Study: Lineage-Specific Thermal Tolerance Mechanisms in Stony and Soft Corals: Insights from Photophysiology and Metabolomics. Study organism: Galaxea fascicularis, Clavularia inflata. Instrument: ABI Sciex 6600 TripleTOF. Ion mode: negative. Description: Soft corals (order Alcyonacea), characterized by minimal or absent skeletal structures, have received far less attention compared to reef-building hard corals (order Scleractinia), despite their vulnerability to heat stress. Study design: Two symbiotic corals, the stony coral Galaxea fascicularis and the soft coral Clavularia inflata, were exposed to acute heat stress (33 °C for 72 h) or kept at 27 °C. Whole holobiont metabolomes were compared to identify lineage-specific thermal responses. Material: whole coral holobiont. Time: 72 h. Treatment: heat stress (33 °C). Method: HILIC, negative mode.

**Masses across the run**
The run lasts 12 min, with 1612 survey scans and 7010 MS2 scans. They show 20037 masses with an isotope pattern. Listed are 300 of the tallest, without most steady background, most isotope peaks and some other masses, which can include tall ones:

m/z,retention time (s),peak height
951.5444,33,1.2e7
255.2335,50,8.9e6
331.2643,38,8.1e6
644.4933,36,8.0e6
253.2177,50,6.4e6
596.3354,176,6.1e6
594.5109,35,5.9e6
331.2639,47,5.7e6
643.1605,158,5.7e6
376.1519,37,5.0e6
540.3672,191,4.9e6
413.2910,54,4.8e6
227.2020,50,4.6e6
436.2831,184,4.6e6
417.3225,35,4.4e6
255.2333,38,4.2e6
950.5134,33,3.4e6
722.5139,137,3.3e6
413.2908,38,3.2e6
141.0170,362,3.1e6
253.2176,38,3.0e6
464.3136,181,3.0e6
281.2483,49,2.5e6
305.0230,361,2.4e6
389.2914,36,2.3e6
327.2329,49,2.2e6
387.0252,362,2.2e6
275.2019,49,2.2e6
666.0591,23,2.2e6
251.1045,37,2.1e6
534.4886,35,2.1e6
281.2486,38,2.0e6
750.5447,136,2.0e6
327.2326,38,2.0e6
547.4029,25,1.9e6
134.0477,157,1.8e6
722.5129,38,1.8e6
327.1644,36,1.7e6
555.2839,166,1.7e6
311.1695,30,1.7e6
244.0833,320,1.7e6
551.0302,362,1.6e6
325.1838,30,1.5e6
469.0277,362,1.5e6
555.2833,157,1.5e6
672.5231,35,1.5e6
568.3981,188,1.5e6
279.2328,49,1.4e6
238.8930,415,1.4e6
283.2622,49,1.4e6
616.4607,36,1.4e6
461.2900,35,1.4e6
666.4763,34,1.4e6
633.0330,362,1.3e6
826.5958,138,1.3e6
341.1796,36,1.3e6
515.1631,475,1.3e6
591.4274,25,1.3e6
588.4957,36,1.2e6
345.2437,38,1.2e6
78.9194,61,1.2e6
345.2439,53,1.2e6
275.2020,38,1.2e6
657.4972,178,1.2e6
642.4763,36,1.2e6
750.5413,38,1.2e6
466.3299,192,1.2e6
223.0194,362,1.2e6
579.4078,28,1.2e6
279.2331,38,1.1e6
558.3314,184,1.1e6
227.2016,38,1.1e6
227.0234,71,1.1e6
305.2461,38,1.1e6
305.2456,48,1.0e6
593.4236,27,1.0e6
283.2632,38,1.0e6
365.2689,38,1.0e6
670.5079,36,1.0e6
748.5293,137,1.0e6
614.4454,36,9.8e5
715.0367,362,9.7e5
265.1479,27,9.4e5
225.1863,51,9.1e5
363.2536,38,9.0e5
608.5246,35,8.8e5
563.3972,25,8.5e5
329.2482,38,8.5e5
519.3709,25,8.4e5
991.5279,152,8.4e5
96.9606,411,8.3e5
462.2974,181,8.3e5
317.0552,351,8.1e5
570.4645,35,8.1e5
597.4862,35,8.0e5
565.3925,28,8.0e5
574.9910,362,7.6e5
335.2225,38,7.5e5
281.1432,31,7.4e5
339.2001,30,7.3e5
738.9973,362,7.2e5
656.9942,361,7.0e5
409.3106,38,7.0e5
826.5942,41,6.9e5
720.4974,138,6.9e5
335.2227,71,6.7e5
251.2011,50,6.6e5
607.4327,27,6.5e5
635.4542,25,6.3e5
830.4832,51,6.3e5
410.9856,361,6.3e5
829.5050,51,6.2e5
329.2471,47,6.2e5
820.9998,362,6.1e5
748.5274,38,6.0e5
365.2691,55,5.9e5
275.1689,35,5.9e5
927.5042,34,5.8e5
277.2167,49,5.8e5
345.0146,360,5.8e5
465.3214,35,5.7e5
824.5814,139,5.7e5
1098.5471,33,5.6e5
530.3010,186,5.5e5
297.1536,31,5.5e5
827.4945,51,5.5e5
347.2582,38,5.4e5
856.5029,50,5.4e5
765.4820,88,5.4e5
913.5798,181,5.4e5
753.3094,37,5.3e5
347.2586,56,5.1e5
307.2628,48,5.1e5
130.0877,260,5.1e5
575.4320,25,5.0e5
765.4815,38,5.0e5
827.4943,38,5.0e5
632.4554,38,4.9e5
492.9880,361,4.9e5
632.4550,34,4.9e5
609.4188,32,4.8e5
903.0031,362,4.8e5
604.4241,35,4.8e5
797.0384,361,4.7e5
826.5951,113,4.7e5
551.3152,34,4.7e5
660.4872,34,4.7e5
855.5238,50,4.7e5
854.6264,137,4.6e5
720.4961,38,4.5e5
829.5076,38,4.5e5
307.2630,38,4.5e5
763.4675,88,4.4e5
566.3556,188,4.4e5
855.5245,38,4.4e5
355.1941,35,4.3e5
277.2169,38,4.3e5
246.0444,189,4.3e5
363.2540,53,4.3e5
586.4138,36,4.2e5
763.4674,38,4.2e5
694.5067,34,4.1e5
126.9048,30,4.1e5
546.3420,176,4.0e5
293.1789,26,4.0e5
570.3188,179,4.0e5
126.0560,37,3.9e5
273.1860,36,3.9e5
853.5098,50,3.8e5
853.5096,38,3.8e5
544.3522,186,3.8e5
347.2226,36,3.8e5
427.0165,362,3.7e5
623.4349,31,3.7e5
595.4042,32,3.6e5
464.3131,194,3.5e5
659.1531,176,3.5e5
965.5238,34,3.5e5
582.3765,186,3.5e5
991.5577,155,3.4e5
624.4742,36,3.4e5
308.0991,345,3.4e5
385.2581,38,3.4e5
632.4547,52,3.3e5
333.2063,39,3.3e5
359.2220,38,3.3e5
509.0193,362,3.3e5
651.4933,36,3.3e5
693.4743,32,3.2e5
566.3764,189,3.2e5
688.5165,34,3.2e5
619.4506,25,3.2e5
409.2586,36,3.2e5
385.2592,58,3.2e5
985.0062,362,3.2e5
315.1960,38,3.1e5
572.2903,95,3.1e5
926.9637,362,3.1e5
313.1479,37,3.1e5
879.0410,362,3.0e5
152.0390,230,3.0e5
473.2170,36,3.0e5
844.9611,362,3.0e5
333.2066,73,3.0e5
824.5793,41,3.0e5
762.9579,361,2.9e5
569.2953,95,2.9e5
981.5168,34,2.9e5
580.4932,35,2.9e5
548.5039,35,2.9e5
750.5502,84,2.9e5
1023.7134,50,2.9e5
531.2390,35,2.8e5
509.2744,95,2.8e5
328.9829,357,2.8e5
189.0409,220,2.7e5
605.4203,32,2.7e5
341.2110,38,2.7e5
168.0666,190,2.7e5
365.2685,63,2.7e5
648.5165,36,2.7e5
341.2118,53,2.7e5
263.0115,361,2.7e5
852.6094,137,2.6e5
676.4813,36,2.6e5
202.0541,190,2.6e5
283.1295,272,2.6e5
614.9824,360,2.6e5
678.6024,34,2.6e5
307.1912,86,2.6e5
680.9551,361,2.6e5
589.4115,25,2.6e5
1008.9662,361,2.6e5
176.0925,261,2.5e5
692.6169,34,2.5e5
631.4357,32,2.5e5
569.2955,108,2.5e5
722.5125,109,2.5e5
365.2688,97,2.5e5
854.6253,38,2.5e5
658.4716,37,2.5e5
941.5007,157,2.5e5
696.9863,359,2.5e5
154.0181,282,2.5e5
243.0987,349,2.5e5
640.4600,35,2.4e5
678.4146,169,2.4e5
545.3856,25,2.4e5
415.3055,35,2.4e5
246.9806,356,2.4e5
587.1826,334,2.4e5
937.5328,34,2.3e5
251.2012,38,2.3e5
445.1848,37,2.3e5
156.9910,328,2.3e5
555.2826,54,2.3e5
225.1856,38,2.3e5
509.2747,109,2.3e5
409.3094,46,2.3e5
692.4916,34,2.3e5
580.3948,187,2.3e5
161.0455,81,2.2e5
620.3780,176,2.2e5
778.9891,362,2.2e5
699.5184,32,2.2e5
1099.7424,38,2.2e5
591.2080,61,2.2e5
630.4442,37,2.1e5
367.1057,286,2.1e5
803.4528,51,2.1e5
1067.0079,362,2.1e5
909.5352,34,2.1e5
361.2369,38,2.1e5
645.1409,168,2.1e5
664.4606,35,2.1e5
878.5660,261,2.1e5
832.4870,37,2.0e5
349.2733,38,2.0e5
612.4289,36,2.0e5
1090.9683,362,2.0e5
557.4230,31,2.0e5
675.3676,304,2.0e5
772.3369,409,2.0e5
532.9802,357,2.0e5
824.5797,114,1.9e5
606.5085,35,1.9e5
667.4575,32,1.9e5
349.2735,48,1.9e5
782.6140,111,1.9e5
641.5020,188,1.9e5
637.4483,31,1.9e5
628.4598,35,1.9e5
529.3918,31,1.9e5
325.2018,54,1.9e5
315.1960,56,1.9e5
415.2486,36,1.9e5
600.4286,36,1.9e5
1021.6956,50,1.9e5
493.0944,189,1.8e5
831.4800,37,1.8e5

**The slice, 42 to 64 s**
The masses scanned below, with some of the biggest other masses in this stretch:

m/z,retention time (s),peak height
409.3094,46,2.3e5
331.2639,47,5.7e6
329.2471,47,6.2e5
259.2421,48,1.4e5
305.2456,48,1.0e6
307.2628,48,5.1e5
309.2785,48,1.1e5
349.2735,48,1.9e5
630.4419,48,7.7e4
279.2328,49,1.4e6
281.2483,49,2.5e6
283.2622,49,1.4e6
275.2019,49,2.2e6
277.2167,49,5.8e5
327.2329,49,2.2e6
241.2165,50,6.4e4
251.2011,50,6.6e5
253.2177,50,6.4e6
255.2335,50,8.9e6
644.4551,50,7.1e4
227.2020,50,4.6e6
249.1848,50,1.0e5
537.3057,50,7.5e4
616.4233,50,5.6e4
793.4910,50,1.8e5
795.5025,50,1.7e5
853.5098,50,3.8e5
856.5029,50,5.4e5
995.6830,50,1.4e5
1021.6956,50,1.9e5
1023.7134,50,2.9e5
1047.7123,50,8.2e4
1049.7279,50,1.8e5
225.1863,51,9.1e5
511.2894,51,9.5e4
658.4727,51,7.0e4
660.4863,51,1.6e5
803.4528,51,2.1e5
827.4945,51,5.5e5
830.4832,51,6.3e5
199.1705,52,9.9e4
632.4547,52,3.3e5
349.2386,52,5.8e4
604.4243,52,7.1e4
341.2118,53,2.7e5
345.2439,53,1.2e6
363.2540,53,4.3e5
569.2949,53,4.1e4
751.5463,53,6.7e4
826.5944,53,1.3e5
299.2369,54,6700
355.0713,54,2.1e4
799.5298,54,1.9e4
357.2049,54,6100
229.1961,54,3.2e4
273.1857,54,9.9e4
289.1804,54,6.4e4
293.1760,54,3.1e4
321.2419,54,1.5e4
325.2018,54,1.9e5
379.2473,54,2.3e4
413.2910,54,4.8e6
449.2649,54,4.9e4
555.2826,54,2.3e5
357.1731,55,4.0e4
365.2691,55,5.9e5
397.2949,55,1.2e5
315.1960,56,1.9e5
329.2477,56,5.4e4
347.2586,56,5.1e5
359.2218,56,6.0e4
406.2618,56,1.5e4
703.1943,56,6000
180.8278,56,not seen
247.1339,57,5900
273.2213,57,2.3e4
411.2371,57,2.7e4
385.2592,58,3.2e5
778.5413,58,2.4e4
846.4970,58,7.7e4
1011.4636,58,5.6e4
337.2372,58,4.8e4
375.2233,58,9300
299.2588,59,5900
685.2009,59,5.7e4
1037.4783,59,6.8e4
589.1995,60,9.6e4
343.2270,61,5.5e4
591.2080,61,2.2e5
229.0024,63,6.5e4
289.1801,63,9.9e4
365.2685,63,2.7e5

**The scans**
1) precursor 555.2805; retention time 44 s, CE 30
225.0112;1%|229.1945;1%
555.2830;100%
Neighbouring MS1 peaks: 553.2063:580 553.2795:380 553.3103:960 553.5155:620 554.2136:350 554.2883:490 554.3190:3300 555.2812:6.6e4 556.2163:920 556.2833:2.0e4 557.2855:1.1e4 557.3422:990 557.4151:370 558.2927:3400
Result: Best ion formula, uncertain: C28H43O11-. Another ion of the same compound would help confirm this.

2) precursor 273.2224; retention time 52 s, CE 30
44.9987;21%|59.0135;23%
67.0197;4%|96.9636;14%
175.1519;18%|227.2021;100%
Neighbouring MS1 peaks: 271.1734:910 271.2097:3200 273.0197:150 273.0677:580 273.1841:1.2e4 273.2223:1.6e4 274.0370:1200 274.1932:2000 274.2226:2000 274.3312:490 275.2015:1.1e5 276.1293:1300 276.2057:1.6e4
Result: Best ion formula, uncertain: C19H29O-. Possibly formed in the source. Some main peaks are unassigned, so the spectrum may be mixed.

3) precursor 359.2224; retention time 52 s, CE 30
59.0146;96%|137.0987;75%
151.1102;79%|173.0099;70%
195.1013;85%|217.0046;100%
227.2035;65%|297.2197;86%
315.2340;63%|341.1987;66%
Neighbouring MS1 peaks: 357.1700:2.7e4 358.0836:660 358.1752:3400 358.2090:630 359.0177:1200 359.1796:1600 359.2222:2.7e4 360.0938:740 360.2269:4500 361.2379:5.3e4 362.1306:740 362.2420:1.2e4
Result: Best ion formula, uncertain: C22H31O4-.

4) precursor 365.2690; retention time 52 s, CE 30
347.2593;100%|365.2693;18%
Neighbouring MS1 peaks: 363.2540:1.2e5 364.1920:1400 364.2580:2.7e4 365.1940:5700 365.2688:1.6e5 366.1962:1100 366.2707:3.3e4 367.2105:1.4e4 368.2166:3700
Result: C22H37O4-; most likely C22H38O4 as [M-H]-. No structure assigned. Estimated probability 0.99.
Assigned peaks:
  m/z 365.2693 C22H37O4- precursor
  m/z 347.2593 C22H35O3- (H2O lost)

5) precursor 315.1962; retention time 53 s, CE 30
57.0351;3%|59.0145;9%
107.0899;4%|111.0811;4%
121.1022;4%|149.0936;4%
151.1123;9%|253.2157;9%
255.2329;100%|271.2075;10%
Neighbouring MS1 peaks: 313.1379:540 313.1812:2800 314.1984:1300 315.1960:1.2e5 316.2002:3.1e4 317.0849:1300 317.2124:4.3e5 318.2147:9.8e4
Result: Best ion formula, uncertain: C20H27O3-. This scan alone may not settle the call. Some main peaks are unassigned, so the spectrum may be mixed.

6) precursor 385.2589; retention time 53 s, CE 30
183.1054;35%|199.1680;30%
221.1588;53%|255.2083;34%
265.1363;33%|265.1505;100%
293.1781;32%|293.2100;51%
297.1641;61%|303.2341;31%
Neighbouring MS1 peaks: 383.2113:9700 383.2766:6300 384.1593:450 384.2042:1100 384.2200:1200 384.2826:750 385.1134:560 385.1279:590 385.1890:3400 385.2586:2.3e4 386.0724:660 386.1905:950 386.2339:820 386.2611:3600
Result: Best ion formula, uncertain: C21H37O6-. Some main peaks are unassigned, so the spectrum may be mixed.

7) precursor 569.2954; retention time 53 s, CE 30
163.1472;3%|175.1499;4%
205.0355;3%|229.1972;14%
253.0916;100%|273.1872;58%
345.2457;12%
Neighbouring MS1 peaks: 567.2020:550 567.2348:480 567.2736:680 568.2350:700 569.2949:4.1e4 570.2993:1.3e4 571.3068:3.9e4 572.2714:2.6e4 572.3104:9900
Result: A weak lead: MGMG 18:5, C27H42O9, [M+CH3COO]-. Estimated probability 0.57.
Assigned peaks:
  m/z 345.2457 C22H33O3-
  m/z 273.1872 C18H25O2-
  m/z 253.0916 C9H17O8-
  m/z 229.1972 C17H25-
  m/z 175.1499 C13H19-

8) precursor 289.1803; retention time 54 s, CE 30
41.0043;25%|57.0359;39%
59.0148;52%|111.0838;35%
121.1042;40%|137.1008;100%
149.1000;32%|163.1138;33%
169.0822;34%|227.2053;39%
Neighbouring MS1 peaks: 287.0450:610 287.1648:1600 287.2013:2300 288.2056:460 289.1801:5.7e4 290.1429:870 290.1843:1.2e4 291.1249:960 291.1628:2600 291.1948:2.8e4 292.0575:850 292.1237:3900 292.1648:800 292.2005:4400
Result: C18H25O3-; most likely C18H26O3 as [M-H]-. No structure assigned. Some main peaks are unassigned, so the spectrum may be mixed.

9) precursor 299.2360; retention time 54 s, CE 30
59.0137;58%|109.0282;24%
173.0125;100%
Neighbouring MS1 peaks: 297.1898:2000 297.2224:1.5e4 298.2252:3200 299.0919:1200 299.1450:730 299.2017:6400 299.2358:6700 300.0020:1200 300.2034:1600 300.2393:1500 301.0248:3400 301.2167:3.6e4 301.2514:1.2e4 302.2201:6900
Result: Best ion formula, uncertain: C21H31O-. Another ion of the same compound would help confirm this. Some main peaks are unassigned, so the spectrum may be mixed. The spectrum may be mixed.

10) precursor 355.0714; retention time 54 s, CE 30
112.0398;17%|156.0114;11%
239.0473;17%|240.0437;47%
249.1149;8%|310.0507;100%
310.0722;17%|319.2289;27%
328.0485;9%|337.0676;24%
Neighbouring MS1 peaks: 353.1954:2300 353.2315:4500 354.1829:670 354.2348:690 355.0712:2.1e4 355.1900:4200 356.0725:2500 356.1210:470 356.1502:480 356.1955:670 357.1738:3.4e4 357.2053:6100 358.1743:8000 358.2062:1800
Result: Losses from the precursor: CH3NO to 310.0507. Small ions: 112.0398 C5H6NO2-. Formula candidates: C13H15N4O6S-, score 0.33.

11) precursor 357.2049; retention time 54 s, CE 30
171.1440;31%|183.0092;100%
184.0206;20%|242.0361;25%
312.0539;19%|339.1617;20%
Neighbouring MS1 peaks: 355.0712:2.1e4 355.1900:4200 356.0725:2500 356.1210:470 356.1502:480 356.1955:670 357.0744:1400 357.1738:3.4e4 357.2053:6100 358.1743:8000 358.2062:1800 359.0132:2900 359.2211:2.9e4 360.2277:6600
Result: The ion is C20H30NaO4-. Another ion of the same compound would help confirm this. The spectrum may be mixed.

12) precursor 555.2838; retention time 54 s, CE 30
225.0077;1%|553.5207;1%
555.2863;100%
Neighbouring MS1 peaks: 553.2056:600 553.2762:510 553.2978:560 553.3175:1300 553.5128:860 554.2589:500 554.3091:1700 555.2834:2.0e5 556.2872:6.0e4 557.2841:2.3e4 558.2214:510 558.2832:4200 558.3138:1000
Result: Comes out with scan 7, and the two masses fit one molecule, C27H42O9, as [M+CH3COO]- there and [M+HCOO]- here. Without that clue: Best ion formula, uncertain: C25H47O11S-. Estimated probability 0.57.
Assigned peaks:
  m/z 555.2863 C25H47O11S- precursor
  m/z 225.0077 C6H9O7S-

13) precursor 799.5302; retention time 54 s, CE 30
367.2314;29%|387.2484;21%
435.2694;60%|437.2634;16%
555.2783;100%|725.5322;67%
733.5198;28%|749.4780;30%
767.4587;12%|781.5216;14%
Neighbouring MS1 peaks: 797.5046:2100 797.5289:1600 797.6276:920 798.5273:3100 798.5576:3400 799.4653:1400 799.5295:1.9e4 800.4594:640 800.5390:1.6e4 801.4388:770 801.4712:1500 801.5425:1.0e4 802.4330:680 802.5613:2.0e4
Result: Losses from the precursor: H2O to 781.5216, C2H2O3 to 725.5322.

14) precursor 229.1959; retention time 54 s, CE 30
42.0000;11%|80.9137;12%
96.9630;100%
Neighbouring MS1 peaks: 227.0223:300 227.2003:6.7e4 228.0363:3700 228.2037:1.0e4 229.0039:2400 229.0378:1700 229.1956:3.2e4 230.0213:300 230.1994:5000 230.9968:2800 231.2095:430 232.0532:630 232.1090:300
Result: Elutes with scan 7, which has this ion among its fragments, so it may be a piece formed before the scan. Without that clue: Best ion formula, uncertain: C17H25-. Another ion of the same compound would help confirm this. Some main peaks are unassigned, so the spectrum may be mixed.

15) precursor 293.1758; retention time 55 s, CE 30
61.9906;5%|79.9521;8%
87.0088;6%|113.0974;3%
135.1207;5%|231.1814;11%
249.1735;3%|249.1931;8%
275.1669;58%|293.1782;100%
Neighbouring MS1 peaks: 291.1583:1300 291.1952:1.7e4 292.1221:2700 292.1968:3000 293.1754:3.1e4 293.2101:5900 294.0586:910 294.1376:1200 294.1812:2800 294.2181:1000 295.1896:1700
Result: C17H25O4-; most likely C17H26O4 as [M-H]-. No structure assigned. Estimated probability 0.72.
Assigned peaks:
  m/z 293.1782 C17H25O4- precursor
  m/z 275.1669 C17H23O3- (H2O lost)
  m/z 113.0974 C7H13O-
  m/z 87.0088 C3H3O3-

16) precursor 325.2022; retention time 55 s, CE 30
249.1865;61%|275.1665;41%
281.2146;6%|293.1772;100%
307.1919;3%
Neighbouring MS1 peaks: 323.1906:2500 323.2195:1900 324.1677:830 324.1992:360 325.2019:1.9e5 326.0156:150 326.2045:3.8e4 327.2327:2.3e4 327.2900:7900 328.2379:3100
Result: The ion is C18H29O5-. Estimated probability 1.00.
Assigned peaks:
  m/z 293.1772 C17H25O4- (CH4O lost)
  m/z 275.1665 C17H23O3-
  m/z 249.1865 C16H25O2- (C2H4O3 lost)

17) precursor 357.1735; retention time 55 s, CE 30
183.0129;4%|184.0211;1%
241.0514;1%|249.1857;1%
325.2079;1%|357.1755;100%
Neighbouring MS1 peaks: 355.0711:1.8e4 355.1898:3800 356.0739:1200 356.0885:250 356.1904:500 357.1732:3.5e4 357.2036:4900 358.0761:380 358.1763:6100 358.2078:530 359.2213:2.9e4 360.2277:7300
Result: Best ion formula, uncertain: C19H22FN4O2-. This scan alone may not settle the call. Estimated probability 0.84.
Assigned peaks:
  m/z 357.1755 C19H22FN4O2- precursor
  m/z 241.0514 C12H6FN4O-

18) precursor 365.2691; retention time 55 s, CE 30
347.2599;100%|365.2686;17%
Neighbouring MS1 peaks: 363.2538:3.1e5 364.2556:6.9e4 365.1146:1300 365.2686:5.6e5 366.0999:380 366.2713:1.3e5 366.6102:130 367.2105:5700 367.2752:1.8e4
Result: C22H37O4-; most likely C22H38O4 as [M-H]-. No structure assigned. Estimated probability 0.99. Class: Fatty Acyls.
Assigned peaks:
  m/z 365.2686 C22H37O4- precursor
  m/z 347.2599 C22H35O3- (H2O lost)

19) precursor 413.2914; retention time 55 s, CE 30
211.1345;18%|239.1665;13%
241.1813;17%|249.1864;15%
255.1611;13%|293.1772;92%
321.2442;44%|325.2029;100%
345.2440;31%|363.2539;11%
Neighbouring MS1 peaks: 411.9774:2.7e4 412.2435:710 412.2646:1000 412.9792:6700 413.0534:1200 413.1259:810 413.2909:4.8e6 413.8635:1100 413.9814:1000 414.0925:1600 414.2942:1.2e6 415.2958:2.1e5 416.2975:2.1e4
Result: Best ion formula, uncertain: C23H41O6-. Estimated probability 0.59.
Assigned peaks:
  m/z 363.2539 C22H35O4-
  m/z 345.2440 C22H33O3-
  m/z 325.2029 C18H29O5- (C5H12O lost)
  m/z 321.2442 C20H33O3- (C3H8O3 lost)
  m/z 255.1611 C14H23O4-
  m/z 249.1864 C16H25O2-
  m/z 241.1813 C14H25O3-
  m/z 239.1665 C14H23O3-
  m/z 211.1345 C12H19O3-

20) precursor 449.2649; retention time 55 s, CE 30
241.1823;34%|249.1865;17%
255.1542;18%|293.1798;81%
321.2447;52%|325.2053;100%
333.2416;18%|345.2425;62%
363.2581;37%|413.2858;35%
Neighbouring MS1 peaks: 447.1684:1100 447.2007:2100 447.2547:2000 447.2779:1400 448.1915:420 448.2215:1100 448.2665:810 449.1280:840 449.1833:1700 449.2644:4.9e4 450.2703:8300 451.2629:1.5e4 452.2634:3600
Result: Not annotated.

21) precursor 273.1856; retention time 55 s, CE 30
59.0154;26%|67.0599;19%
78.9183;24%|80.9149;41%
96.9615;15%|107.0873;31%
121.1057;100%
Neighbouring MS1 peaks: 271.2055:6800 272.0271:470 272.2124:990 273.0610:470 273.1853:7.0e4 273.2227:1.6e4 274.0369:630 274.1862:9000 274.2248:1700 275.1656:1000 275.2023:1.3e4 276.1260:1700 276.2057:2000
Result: Best ion formula, uncertain: C18H25O2-. Another ion of the same compound would help confirm this. Some main peaks are unassigned, so the spectrum may be mixed.

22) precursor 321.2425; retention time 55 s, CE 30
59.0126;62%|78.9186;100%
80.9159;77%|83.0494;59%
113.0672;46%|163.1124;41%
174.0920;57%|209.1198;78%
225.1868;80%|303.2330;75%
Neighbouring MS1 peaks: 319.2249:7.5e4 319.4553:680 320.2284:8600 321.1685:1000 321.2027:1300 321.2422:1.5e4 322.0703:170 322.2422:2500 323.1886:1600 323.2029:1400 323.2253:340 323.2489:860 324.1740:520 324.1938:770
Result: Comes out with scan 19, whose fragments include this mass, so it may be a piece broken off in the ion source. Without that clue: Best ion formula, uncertain: C20H33O3-.

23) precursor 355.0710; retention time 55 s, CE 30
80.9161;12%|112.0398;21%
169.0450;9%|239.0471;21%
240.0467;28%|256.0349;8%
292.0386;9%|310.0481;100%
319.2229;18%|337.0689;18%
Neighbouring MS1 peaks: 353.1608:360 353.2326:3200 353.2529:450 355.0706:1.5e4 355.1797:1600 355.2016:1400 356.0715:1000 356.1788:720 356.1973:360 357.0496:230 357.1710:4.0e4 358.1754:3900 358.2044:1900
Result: Small ions: 112.0398 C5H6NO2-. Formula candidates: C13H15N4O6S-, score 0.15.

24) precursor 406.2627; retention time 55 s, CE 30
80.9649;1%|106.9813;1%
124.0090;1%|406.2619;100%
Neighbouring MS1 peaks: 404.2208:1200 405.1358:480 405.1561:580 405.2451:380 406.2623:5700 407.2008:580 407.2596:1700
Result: C20H40NO5S-; most likely C20H41NO5S as [M-H]-. No structure assigned. Estimated probability 0.72. Class: Fatty Acyls.
Structure candidates for C20H41NO5S [M-H]-, most likely first:
  CCCCCCCCCCCCCCCC(O)CC(=O)NCCS(=O)(=O)O (in silico): 10%
  CCCCCCCCCCCCCCCCC(O)C(=O)NCCS(=O)(=O)O (in silico): 4%
  not listed: 86%
Assigned peaks:
  m/z 406.2619 C20H40NO5S- precursor
  m/z 106.9813 C2H3O3S-
  m/z 80.9649 HO3S-

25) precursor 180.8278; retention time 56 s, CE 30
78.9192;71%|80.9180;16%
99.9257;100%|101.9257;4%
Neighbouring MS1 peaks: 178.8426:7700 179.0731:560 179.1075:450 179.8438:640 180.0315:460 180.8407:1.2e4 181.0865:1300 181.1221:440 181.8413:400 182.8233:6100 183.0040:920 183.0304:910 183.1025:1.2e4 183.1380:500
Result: Likely inorganic or metal-containing ion. Estimated probability 0.80.

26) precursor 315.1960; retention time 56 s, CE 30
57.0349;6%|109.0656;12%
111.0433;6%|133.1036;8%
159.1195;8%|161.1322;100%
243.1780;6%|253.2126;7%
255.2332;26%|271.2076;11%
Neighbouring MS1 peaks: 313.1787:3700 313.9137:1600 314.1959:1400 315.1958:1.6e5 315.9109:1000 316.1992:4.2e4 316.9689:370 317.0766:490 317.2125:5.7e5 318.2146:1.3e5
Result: Best ion formula, uncertain: C20H27O3-. This scan alone may not settle the call.

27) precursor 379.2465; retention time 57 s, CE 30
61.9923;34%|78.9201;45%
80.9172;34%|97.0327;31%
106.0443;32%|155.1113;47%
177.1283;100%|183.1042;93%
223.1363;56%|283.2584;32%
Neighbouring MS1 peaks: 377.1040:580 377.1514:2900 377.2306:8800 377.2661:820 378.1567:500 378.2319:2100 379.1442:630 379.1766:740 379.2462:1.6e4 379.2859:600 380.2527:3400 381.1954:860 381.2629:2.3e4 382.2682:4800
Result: No confident match or formula.

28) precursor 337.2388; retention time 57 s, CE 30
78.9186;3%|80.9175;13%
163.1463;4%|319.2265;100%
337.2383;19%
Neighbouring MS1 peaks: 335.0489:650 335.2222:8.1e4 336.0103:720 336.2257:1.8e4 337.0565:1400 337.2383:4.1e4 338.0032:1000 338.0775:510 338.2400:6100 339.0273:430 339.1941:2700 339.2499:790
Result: C20H33O4-; most likely C20H34O4 as [M-H]-. No structure assigned. This scan alone may not settle the call. Estimated probability 0.73.
Assigned peaks:
  m/z 337.2383 C20H33O4- precursor
  m/z 319.2265 C20H31O3- (H2O lost)

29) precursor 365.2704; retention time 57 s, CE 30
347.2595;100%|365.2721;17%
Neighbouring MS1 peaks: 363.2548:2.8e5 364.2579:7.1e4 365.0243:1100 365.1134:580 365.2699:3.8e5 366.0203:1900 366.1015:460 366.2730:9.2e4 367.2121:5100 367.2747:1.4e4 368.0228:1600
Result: C22H37O4-; most likely C22H38O4 as [M-H]-. No structure assigned. Estimated probability 0.99.
Assigned peaks:
  m/z 365.2721 C22H37O4- precursor
  m/z 347.2595 C22H35O3- (H2O lost)

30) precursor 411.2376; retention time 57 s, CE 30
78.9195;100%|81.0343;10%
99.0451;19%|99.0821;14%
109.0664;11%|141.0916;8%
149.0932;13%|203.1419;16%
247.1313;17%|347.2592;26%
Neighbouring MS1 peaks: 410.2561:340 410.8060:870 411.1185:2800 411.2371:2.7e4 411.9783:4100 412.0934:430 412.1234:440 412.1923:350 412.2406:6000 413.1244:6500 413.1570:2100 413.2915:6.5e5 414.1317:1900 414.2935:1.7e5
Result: Best ion formula, uncertain: C22H35O7-. Some main peaks are unassigned, so the spectrum may be mixed.

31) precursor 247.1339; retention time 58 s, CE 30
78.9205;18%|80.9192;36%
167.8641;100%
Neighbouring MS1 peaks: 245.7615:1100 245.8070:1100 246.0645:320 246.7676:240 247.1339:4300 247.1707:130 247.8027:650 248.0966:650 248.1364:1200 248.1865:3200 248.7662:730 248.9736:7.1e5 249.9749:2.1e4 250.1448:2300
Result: Best ion formula, uncertain: C15H19O3-. Some main peaks are unassigned, so the spectrum may be mixed.

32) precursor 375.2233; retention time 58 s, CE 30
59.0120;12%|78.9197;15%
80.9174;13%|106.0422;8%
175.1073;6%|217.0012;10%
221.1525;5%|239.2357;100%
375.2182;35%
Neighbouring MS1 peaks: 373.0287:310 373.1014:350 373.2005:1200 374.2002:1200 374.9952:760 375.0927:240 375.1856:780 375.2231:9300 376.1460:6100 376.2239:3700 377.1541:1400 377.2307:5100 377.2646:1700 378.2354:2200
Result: Formula candidates: C16H31N4O6-, score 0.09.

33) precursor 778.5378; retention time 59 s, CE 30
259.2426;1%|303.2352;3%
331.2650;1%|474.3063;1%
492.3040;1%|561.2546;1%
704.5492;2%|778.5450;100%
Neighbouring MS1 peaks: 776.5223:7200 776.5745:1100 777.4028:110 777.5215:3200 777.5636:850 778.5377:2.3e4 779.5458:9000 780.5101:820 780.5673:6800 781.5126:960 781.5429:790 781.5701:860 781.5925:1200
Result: C44H77NO8P-; most likely C44H78NO8P as [M-H]-. No structure assigned. Estimated probability 0.74. Class: Glycerophospholipids.
Structure candidates for C44H78NO8P [M-H]-, most likely first:
  CCCCCC=CCC=CCC=CCC=CCCCC(=O)OCC(O)COP(=O)(O)OCCNC(=O)CCCCCCCC=CCCCCCCCCC: 20%
  CCC=CCC=CCC=CCC=CCCCCCCC(=O)OC(COC=CCCCCCCCCC(C)C)COP(=O)(O)OCCNC(=O)CCCCC: 7%
  CCCCCC=CCC=CCC=CCC=CCCCC(=O)OC(COC=CCCCCCCCCC(C)C)COP(=O)(O)OCCNC(=O)CCCCC: 7%
  PE-NMe(18:1(9Z)/20:4(8Z,11Z,14Z,17Z)), CCC=CCC=CCC=CCC=CCCCCCCC(=O)OC(COC(=O)CCCCCCCC=CCCCCCCCC)COP(=O)(O)OCCNC: 5%
  not listed: 61%
Assigned peaks:
  m/z 778.5450 C44H77NO8P- precursor
  m/z 492.3040 C28H45O5P-•
  m/z 331.2650 C22H35O2-
  m/z 259.2426 C19H31-

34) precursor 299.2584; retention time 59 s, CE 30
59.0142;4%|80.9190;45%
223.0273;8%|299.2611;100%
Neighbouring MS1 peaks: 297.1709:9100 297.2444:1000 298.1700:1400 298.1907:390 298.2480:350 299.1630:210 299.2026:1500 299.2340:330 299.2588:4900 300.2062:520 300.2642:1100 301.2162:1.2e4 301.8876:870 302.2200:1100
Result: Best ion formula, uncertain: C18H35O3-.

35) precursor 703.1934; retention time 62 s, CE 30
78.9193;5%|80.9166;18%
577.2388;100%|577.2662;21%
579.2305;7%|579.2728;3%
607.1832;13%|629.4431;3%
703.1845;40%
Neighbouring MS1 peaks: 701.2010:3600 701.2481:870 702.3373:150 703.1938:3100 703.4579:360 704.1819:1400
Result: Formula candidates: C33H38BrF2N4O6-, score 0.84. Under C33H38BrF2N4O6-: assigned product ions: 579.2305 C32H33F2N2O6-, 577.2662 C32H35F2N4O4-, 78.9193 Br-.

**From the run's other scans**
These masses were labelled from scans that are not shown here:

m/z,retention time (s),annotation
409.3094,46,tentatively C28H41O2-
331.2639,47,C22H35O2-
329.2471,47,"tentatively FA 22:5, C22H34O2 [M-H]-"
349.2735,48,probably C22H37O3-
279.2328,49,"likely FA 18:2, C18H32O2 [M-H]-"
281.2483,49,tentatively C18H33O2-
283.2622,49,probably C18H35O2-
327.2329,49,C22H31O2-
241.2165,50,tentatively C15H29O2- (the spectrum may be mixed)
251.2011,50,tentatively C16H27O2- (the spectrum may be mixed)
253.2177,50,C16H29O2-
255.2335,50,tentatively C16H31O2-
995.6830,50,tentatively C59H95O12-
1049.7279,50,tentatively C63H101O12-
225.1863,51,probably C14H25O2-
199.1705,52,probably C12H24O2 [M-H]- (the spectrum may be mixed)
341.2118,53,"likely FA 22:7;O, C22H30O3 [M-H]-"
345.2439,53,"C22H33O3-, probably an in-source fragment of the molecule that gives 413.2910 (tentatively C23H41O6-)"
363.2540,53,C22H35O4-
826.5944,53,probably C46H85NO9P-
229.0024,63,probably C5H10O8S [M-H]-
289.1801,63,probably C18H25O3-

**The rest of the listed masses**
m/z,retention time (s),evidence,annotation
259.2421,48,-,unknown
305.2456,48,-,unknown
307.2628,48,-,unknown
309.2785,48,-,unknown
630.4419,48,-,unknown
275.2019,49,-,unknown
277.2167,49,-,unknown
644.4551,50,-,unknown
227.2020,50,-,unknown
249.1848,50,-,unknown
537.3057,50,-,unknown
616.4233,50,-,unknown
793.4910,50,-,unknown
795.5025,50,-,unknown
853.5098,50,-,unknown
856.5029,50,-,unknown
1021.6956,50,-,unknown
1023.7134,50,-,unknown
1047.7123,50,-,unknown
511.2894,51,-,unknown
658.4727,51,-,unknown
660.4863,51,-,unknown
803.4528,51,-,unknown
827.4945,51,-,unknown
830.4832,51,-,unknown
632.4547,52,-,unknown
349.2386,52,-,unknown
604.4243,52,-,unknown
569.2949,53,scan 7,"tentatively MGMG 18:5, C27H42O9 [M+CH3COO]-"
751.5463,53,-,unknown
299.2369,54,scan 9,tentatively C21H31O- (the spectrum may be mixed)
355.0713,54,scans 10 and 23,unknown
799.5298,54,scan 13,unknown
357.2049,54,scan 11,probably C20H30NaO4- (the spectrum may be mixed)
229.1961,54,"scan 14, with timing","C17H25-, probably an in-source fragment of the molecule that gives 569.2949 (tentatively MGMG 18:5)"
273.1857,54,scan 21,tentatively C18H25O2- (the spectrum may be mixed)
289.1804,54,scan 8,probably C18H26O3 [M-H]- (the spectrum may be mixed)
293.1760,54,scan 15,probably C17H26O4 [M-H]-
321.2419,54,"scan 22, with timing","C20H33O3-, probably an in-source fragment of the molecule that gives 413.2910 (tentatively C23H41O6-)"
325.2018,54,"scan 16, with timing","C18H29O5-, probably an in-source fragment of the molecule that gives 413.2910 (tentatively C23H41O6-)"
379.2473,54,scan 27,unknown
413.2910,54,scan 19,tentatively C23H41O6-
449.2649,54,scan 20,unknown
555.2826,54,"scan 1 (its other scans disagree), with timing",probably [M+HCOO]- of the molecule that gives 569.2949 (tentatively MGMG 18:5)
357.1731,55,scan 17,tentatively C19H22FN4O2-
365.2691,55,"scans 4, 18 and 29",probably C22H38O4 [M-H]-
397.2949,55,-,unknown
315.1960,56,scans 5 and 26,tentatively C20H27O3- (the spectrum may be mixed)
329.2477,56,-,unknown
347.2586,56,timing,probably [M-H-H2O]- of the molecule that gives 365.2691 (C22H38O4)
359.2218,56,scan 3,tentatively C22H31O4-
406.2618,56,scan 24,probably C20H41NO5S [M-H]-
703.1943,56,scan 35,unknown
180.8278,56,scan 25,"probably an inorganic or metal-containing ion (not in the survey scan, so doubtful)"
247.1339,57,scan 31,tentatively C15H19O3- (the spectrum may be mixed)
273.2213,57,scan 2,tentatively C19H29O- (the spectrum may be mixed)
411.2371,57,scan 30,tentatively C22H35O7- (the spectrum may be mixed)
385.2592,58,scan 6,tentatively C21H37O6- (the spectrum may be mixed)
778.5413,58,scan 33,probably C44H78NO8P [M-H]-
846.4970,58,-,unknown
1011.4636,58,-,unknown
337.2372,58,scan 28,probably C20H34O4 [M-H]-
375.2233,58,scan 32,unknown
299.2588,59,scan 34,tentatively C18H35O3-
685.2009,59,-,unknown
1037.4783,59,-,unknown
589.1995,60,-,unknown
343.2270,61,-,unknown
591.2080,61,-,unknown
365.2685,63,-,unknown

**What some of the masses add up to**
- At 53 s, 3 masses probably come from one molecule, tentatively MGMG 18:5 (C27H42O9): 569.2949 [M+CH3COO]-, 555.2826 [M+HCOO]- and 229.1961 fragment.
- At 55 s, 2 masses probably come from one molecule, C22H38O4: 365.2691 [M-H]- and 347.2586 [M-H-H2O]-.